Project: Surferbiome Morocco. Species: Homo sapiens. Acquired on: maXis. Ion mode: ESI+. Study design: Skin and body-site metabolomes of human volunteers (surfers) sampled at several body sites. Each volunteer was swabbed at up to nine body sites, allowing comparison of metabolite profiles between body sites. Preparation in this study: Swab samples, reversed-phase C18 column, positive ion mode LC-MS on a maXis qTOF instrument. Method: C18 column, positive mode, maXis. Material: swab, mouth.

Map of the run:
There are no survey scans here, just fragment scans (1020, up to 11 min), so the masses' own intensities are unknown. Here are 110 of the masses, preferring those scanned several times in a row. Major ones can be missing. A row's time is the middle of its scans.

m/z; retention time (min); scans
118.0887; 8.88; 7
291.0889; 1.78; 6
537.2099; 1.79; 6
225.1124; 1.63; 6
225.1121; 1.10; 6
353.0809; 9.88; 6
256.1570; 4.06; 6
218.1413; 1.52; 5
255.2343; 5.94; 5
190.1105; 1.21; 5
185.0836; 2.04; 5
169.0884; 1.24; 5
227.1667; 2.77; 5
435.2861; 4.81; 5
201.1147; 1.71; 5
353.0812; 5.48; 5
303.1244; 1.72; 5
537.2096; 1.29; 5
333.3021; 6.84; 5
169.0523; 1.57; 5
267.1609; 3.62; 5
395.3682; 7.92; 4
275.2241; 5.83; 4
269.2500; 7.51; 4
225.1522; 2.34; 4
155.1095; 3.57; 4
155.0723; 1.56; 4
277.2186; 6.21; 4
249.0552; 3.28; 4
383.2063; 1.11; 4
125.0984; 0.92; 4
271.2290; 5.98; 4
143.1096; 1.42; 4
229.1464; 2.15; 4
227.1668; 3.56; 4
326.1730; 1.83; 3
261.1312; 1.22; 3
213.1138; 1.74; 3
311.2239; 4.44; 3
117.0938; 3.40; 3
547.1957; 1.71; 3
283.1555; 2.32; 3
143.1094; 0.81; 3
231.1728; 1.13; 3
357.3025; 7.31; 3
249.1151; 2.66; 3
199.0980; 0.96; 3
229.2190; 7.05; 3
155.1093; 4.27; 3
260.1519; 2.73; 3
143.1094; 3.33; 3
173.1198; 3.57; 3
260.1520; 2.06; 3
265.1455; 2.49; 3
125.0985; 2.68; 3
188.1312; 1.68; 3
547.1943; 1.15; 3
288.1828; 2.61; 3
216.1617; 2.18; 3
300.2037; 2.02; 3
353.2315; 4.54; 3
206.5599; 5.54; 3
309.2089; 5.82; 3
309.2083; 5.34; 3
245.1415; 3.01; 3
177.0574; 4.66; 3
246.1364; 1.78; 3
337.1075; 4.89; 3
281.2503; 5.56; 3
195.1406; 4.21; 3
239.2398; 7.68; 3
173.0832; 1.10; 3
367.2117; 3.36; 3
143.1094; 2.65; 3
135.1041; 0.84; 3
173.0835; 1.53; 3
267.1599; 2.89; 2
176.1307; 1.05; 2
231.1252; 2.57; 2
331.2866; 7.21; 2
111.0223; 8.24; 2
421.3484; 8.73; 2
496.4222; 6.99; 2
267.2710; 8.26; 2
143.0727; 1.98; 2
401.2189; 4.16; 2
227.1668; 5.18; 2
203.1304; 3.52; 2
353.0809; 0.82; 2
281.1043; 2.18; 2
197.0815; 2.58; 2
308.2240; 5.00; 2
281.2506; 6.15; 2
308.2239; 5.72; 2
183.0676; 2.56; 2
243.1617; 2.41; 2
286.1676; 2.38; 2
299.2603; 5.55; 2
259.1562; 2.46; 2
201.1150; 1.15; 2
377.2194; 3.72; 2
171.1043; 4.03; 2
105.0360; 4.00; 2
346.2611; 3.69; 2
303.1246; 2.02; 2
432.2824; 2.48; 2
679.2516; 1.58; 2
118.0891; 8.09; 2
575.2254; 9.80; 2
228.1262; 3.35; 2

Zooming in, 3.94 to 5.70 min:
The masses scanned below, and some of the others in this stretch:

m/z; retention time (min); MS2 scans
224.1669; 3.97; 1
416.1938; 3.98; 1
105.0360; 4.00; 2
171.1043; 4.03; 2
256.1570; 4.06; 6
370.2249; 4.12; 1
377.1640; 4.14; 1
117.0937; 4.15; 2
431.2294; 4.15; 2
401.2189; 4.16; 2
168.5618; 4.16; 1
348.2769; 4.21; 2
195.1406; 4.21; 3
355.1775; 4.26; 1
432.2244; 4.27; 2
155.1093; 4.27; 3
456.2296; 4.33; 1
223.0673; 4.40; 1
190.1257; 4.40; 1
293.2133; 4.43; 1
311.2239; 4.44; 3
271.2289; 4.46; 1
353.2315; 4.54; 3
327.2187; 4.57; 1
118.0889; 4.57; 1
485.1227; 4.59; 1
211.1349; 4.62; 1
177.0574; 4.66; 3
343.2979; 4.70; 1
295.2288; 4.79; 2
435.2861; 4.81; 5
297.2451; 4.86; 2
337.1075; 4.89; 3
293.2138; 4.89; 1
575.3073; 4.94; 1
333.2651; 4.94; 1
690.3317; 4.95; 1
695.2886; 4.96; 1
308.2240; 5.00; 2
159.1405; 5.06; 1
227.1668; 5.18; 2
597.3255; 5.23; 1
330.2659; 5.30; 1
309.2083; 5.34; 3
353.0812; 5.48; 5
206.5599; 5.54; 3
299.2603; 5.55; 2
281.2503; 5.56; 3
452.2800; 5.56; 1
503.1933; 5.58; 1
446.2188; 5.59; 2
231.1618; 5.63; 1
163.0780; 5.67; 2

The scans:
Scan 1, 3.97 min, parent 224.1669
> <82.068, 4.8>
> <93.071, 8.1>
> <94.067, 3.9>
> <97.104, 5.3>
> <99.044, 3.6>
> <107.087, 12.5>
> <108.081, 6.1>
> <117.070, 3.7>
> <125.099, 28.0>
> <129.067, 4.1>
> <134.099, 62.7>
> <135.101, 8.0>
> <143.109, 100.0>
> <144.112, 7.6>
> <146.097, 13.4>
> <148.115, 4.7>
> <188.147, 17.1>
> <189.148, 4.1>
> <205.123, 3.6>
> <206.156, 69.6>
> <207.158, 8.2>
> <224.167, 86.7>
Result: Likely formula C13H21NO2 ([M+H]+, ion C13H22NO2+). Estimated probability 0.95.
Assigned peaks:
- 93.071 C7H9+
- 107.087 C8H11+
- 108.081 C7H10N+
- 134.099 C9H12N+ (loss of C4H10O2)
- 143.109 C8H15O2+ (loss of C5H7N)
- 146.097 C10H12N+
- 188.147 C13H18N+ (loss of 2 H2O)
- 206.156 C13H20NO+ (loss of H2O)
- 224.167 C13H22NO2+ precursor

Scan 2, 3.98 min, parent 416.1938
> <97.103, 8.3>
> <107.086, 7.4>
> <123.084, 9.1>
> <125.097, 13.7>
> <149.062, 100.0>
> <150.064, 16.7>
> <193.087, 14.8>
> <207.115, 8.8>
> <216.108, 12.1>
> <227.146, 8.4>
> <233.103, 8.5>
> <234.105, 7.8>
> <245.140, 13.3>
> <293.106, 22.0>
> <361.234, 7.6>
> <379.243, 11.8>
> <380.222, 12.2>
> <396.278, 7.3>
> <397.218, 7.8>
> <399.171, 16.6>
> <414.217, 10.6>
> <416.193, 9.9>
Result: Neutral losses: NH3 to 399.171. Low-mass fragments fit 97.103 C7H13+. Formula: undetermined. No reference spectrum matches.

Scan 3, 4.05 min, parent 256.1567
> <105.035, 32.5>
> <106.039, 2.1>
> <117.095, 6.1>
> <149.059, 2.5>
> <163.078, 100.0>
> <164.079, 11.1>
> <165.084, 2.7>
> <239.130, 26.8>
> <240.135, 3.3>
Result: Likely formula C13H18O4 ([M+NH4]+, ion C13H22NO4+). Estimated probability 0.97. Class: Benzene and substituted derivatives.
Assigned peaks:
- 105.035 C7H5O+
- 163.078 C10H11O2+
- 239.130 C13H19O4+ (loss of NH3)

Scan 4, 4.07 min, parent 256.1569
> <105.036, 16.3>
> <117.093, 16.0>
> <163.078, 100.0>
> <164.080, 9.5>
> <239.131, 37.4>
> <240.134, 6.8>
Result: Likely formula C13H18O4 ([M+NH4]+, ion C13H22NO4+). Estimated probability 0.97. Class: Benzene and substituted derivatives.
Candidates for C13H18O4 [M+NH4]+, with the chance of each:
- 1-(2-hydroxypropoxy)propan-2-yl benzoate, CC(O)COCC(C)OC(=O)c1ccccc1 28%
- 1-(1-hydroxypropan-2-yloxy)propan-2-yl benzoate, CC(CO)OCC(C)OC(=O)c1ccccc1 9%
- 2-(2-hydroxypropoxy)propyl benzoate, CC(O)COC(C)COC(=O)c1ccccc1 7%
- 2-(1-hydroxypropan-2-yloxy)propyl benzoate, CC(CO)OC(C)COC(=O)c1ccccc1 3%
- something else 53%
Assigned peaks:
- 105.036 C7H5O+
- 117.093 C6H13O2+
- 163.078 C10H11O2+
- 239.131 C13H19O4+ (loss of NH3)

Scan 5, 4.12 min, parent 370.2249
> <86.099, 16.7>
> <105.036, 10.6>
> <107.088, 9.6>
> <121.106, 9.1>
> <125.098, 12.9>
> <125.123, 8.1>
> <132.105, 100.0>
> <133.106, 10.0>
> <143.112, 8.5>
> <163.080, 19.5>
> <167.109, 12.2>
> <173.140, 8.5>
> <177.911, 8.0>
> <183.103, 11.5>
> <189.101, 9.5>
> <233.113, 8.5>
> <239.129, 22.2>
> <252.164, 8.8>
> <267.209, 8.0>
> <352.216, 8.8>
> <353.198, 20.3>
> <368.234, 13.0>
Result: Tentative composition C19H32NO6+. Estimated probability 0.85.
Assigned peaks:
- 86.099 C5H12N+
- 105.036 C7H5O+
- 125.098 C8H13O+
- 132.105 C6H14NO2+
- 167.109 C10H15O2+
- 183.103 C10H15O3+
- 239.129 C13H19O4+
- 252.164 C14H22NO3+
- 352.216 C19H30NO5+ (loss of H2O)
- 353.198 C19H29O6+ (loss of NH3)

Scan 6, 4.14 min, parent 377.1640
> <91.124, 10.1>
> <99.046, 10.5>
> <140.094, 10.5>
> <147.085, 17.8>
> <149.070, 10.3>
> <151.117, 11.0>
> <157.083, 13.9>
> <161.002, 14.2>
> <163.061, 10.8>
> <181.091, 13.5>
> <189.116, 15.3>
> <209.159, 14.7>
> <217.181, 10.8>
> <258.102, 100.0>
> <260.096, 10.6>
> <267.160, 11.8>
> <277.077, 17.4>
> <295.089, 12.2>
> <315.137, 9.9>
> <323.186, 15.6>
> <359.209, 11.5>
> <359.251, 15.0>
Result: Low-mass fragments fit 99.046 C5H7O2+. Formula: undetermined. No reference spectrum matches.

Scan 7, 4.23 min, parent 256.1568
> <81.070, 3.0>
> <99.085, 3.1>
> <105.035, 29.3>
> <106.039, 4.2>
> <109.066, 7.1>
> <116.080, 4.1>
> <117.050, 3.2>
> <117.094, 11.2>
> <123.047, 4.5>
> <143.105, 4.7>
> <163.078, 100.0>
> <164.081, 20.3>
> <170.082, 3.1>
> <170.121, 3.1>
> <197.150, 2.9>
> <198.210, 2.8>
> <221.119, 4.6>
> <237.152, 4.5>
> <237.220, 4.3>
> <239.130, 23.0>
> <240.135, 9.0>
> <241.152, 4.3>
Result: Likely formula C13H18O4 ([M+NH4]+, ion C13H22NO4+). Estimated probability 0.94. Class: Benzene and substituted derivatives.
Assigned peaks:
- 105.035 C7H5O+
- 109.066 C7H9O+
- 117.094 C6H13O2+
- 163.078 C10H11O2+
- 221.119 C13H17O3+ (loss of H2O + NH3)
- 239.130 C13H19O4+ (loss of NH3)

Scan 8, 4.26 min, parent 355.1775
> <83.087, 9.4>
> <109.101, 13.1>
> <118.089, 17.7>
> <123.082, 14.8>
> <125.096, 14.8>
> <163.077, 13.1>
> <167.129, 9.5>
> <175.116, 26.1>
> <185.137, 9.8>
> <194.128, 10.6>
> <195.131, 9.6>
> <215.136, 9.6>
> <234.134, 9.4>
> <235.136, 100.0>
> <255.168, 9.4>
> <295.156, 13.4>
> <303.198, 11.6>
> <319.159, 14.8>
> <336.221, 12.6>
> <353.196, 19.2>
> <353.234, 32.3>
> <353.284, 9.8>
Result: Neutral losses: 2 H2O to 319.159, C2H4O2 to 295.156, C6H12O6 to 175.116. Low-mass fragments fit 83.087 C6H11+. Formula: undetermined. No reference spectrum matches.

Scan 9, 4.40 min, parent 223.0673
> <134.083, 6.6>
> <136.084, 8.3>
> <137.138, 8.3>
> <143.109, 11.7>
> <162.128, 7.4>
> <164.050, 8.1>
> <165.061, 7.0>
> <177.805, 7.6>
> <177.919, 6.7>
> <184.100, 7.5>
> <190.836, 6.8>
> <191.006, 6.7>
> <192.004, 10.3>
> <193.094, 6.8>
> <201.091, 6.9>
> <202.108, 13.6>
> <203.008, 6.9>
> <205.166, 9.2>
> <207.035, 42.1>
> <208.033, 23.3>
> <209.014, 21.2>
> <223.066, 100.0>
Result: Neutral losses: SO3 to 143.109. Formula: undetermined. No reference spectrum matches.

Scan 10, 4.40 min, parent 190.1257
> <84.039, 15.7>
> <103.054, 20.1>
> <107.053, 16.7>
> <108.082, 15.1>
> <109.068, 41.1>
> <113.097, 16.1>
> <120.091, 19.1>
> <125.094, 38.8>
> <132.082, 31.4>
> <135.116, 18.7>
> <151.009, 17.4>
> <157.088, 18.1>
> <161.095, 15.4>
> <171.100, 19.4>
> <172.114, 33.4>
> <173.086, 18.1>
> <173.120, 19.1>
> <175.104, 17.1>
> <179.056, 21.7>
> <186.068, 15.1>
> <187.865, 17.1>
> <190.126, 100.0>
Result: Tentative composition C12H16NO+. A better scan would help confirm this.

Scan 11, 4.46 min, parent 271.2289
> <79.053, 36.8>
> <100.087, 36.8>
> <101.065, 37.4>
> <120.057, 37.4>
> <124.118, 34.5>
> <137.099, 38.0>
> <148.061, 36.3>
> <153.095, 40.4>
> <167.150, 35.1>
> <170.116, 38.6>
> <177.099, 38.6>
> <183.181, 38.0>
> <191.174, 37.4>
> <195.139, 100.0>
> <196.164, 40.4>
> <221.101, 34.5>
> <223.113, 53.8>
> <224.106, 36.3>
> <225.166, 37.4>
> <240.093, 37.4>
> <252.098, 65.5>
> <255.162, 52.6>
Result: Tentative composition C16H31O3+. This ion alone may not settle the call. Much of the strong signal is not assigned to this ion.

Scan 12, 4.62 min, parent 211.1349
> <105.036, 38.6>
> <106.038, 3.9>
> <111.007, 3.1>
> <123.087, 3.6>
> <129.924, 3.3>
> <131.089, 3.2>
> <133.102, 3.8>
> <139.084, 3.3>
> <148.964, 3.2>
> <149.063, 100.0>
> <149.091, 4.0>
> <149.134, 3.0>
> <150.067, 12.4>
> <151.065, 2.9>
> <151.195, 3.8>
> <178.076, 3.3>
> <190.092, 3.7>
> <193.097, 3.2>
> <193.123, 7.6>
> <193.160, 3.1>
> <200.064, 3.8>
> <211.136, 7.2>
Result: Ion formula C12H19O3+; adduct and structure open. A better scan would help confirm this. Estimated probability 0.93.
Assigned peaks:
- 105.036 C7H5O+
- 149.063 C9H9O2+
- 193.123 C12H17O2+ (loss of H2O)
- 211.136 C12H19O3+ precursor

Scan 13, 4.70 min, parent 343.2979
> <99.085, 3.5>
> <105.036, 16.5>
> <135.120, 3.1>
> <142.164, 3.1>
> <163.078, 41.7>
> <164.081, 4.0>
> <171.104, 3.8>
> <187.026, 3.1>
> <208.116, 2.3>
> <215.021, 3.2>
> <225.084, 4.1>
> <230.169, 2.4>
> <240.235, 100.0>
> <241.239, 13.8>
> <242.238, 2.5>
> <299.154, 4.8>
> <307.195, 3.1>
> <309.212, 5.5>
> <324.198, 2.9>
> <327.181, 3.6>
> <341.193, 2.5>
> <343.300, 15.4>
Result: Tentative composition C19H39N2O3+. This ion alone may not settle the call. Estimated probability 0.71.
Assigned peaks:
- 163.078 C10H11O2+
- 240.235 C15H30NO+
- 343.300 C19H39N2O3+ precursor

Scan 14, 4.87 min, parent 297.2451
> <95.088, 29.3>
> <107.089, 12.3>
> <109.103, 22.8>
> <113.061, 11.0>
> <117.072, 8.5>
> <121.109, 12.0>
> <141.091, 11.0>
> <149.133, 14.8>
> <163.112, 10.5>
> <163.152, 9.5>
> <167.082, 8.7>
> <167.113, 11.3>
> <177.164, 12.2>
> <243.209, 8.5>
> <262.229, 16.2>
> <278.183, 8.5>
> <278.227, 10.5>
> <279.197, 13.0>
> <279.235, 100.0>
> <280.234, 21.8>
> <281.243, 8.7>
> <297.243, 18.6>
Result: Ion formula C18H33O3+; adduct and structure open. Estimated probability 0.98.
Assigned peaks:
- 95.088 C7H11+
- 109.103 C8H13+
- 113.061 C6H9O2+
- 117.072 C9H9+
- 141.091 C8H13O2+
- 149.133 C11H17+
- 163.112 C11H15O+
- 177.164 C13H21+
- 279.235 C18H31O2+ (loss of H2O)
- 297.243 C18H33O3+ precursor

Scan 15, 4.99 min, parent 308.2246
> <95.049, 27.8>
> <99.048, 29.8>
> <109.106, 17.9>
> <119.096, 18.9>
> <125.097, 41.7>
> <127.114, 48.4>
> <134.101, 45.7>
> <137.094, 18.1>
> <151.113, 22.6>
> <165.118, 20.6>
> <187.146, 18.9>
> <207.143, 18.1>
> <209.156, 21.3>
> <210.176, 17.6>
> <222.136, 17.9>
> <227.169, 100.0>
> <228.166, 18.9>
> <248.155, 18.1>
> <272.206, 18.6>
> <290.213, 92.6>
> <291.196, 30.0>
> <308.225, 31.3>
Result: Tentative composition C18H30NO3+. Estimated probability 0.84.
Assigned peaks:
- 95.049 C6H7O+
- 125.097 C8H13O+
- 127.114 C8H15O+
- 151.113 C10H15O+
- 209.156 C13H21O2+ (loss of C5H9NO)
- 272.206 C18H26NO+ (loss of 2 H2O)
- 290.213 C18H28NO2+ (loss of H2O)
- 291.196 C18H27O3+ (loss of NH3)
- 308.225 C18H30NO3+ precursor

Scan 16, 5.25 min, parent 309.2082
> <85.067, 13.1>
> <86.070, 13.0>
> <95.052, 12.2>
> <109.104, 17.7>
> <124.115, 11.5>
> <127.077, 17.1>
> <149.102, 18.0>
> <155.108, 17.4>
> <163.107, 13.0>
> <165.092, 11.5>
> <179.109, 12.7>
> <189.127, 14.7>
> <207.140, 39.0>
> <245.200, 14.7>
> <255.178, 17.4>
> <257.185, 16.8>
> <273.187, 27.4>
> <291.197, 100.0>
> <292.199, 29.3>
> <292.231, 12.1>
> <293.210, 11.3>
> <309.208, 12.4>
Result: Ion formula C18H29O4+; adduct and structure open. Estimated probability 0.93.
Assigned peaks:
- 85.067 C5H9O+
- 127.077 C7H11O2+
- 155.108 C9H15O2+
- 165.092 C10H13O2+
- 179.109 C11H15O2+
- 207.140 C13H19O2+
- 255.178 C18H23O+ (loss of 3 H2O)
- 273.187 C18H25O2+ (loss of 2 H2O)
- 291.197 C18H27O3+ (loss of H2O)
- 309.208 C18H29O4+ precursor

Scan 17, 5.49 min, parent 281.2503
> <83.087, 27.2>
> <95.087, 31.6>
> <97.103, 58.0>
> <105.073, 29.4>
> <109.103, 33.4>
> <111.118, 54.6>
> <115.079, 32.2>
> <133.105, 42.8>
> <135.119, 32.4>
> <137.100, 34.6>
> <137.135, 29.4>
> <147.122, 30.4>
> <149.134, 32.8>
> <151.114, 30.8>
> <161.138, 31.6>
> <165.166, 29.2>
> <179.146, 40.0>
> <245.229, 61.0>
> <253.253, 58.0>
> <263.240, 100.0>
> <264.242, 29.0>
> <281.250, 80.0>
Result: Ion formula C18H33O2+; adduct and structure open. Estimated probability 0.99.
Assigned peaks:
- 83.087 C6H11+
- 95.087 C7H11+
- 97.103 C7H13+
- 109.103 C8H13+
- 111.118 C8H15+
- 135.119 C10H15+
- 137.135 C10H17+
- 149.134 C11H17+
- 151.114 C10H15O+
- 165.166 C12H21+
- 179.146 C12H19O+
- 245.229 C18H29+ (loss of 2 H2O)
- 253.253 C17H33O+ (loss of CO)
- 263.240 C18H31O+ (loss of H2O)
- 281.250 C18H33O2+ precursor

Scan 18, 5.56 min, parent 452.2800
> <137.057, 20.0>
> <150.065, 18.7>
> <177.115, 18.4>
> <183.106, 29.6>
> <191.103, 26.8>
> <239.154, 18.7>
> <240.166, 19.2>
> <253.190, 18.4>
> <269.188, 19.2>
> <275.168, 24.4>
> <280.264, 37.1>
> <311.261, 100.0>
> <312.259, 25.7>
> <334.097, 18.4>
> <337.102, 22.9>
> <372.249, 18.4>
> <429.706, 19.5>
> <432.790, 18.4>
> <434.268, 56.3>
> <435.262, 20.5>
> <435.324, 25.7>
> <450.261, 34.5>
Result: Tentative composition C21H43NO7P+. A better scan would help confirm this. Estimated probability 0.85.
Assigned peaks:
- 177.115 C8H17O4+
- 269.188 C12H30O4P+
- 280.264 C18H34NO+
- 311.261 C19H35O3+
- 434.268 C21H41NO6P+ (loss of H2O)

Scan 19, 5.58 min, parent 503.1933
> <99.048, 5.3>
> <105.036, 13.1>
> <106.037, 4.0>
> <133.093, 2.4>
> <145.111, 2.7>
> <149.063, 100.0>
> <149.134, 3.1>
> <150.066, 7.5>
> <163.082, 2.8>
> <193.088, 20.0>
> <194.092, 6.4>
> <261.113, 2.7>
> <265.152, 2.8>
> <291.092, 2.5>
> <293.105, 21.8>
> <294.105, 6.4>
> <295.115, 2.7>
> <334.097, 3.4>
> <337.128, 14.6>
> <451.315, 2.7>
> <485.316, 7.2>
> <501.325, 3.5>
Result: Likely formula C26H30O10 ([M+H]+, ion C26H31O10+). Estimated probability 0.94.
Candidates for C26H30O10 [M+H]+, with the chance of each:
- O=C(CCC(=O)OCCOCCOC(=O)c1ccccc1)OCCOCCOC(=O)c1ccccc1 (in silico) 22%
- something else 78%
Assigned peaks:
- 105.036 C7H5O+
- 149.063 C9H9O2+
- 193.088 C11H13O3+
- 293.105 C15H17O6+

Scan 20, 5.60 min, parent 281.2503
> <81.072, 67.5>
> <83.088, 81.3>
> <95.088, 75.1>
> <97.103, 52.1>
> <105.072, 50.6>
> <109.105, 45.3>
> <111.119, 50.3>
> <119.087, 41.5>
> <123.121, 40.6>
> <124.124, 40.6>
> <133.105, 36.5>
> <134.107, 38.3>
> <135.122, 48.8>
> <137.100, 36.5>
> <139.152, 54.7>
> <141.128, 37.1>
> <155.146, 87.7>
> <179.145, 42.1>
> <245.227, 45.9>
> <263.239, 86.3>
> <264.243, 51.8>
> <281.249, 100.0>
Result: Ion formula C18H33O2+; adduct and structure open. Estimated probability 0.99.
Assigned peaks:
- 95.088 C7H11+
- 97.103 C7H13+
- 105.072 C8H9+
- 111.119 C8H15+
- 119.087 C9H11+
- 141.128 C9H17O+
- 155.146 C10H19O+
- 179.145 C12H19O+
- 245.227 C18H29+ (loss of 2 H2O)
- 263.239 C18H31O+ (loss of H2O)
- 281.249 C18H33O2+ precursor

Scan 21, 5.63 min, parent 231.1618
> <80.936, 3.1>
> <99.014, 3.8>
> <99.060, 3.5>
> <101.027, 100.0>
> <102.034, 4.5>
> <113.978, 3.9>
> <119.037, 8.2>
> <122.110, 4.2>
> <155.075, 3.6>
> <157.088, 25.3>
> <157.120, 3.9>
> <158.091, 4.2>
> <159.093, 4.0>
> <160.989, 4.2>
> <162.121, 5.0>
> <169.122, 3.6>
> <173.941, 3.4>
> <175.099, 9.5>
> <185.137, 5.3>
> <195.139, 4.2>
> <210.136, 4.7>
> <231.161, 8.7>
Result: Ion formula C12H23O4+; adduct and structure open. A better scan would help confirm this. Much of the strong signal is not assigned to this ion.

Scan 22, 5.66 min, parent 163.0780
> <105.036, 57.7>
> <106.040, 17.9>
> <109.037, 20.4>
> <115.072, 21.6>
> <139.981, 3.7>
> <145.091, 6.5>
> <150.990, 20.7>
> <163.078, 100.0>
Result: Ion formula C10H11O2+; adduct and structure open. A better scan would help confirm this.

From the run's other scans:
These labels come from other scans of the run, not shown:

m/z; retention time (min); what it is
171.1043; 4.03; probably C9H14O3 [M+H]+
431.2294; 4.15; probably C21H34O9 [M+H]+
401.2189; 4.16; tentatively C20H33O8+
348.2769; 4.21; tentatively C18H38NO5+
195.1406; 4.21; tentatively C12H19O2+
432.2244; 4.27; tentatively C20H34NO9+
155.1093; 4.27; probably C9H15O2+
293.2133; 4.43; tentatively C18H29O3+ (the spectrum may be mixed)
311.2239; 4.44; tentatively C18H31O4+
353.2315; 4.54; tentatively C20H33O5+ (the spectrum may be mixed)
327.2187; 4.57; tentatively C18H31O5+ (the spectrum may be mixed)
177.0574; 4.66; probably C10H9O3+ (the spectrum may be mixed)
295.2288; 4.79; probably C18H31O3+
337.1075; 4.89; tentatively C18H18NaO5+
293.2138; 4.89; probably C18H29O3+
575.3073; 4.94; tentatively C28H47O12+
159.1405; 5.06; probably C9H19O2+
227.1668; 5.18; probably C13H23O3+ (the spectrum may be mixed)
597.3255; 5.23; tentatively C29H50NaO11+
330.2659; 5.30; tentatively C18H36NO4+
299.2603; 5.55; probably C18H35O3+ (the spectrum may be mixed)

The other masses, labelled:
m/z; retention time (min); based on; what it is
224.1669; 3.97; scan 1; probably C13H21NO2 [M+H]+
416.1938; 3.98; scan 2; unlabelled
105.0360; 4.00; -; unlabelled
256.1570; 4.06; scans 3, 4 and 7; probably C13H18O4 [M+NH4]+
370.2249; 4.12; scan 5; tentatively C19H32NO6+
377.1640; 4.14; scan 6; unlabelled
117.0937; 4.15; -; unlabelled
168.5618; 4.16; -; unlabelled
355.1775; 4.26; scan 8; unlabelled
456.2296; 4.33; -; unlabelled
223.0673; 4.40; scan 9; unlabelled
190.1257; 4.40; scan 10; tentatively C12H16NO+
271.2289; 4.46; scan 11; tentatively C16H31O3+ (the spectrum may be mixed)
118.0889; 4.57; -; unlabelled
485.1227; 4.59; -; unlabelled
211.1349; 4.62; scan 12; probably C12H19O3+
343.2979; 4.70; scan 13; tentatively C19H39N2O3+
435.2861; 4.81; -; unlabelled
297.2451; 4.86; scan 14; C18H33O3+
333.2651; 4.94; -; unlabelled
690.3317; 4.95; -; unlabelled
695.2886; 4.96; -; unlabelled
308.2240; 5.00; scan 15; tentatively C18H30NO3+
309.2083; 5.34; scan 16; C18H29O4+
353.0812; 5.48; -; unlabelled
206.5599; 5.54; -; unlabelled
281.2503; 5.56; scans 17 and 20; C18H33O2+
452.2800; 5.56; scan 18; tentatively C21H43NO7P+
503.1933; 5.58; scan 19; probably C26H30O10 [M+H]+
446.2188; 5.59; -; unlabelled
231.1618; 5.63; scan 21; probably C12H23O4+ (the spectrum may be mixed)
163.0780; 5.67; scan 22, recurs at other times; probably C10H11O2+ (perhaps background, or a peak's tail)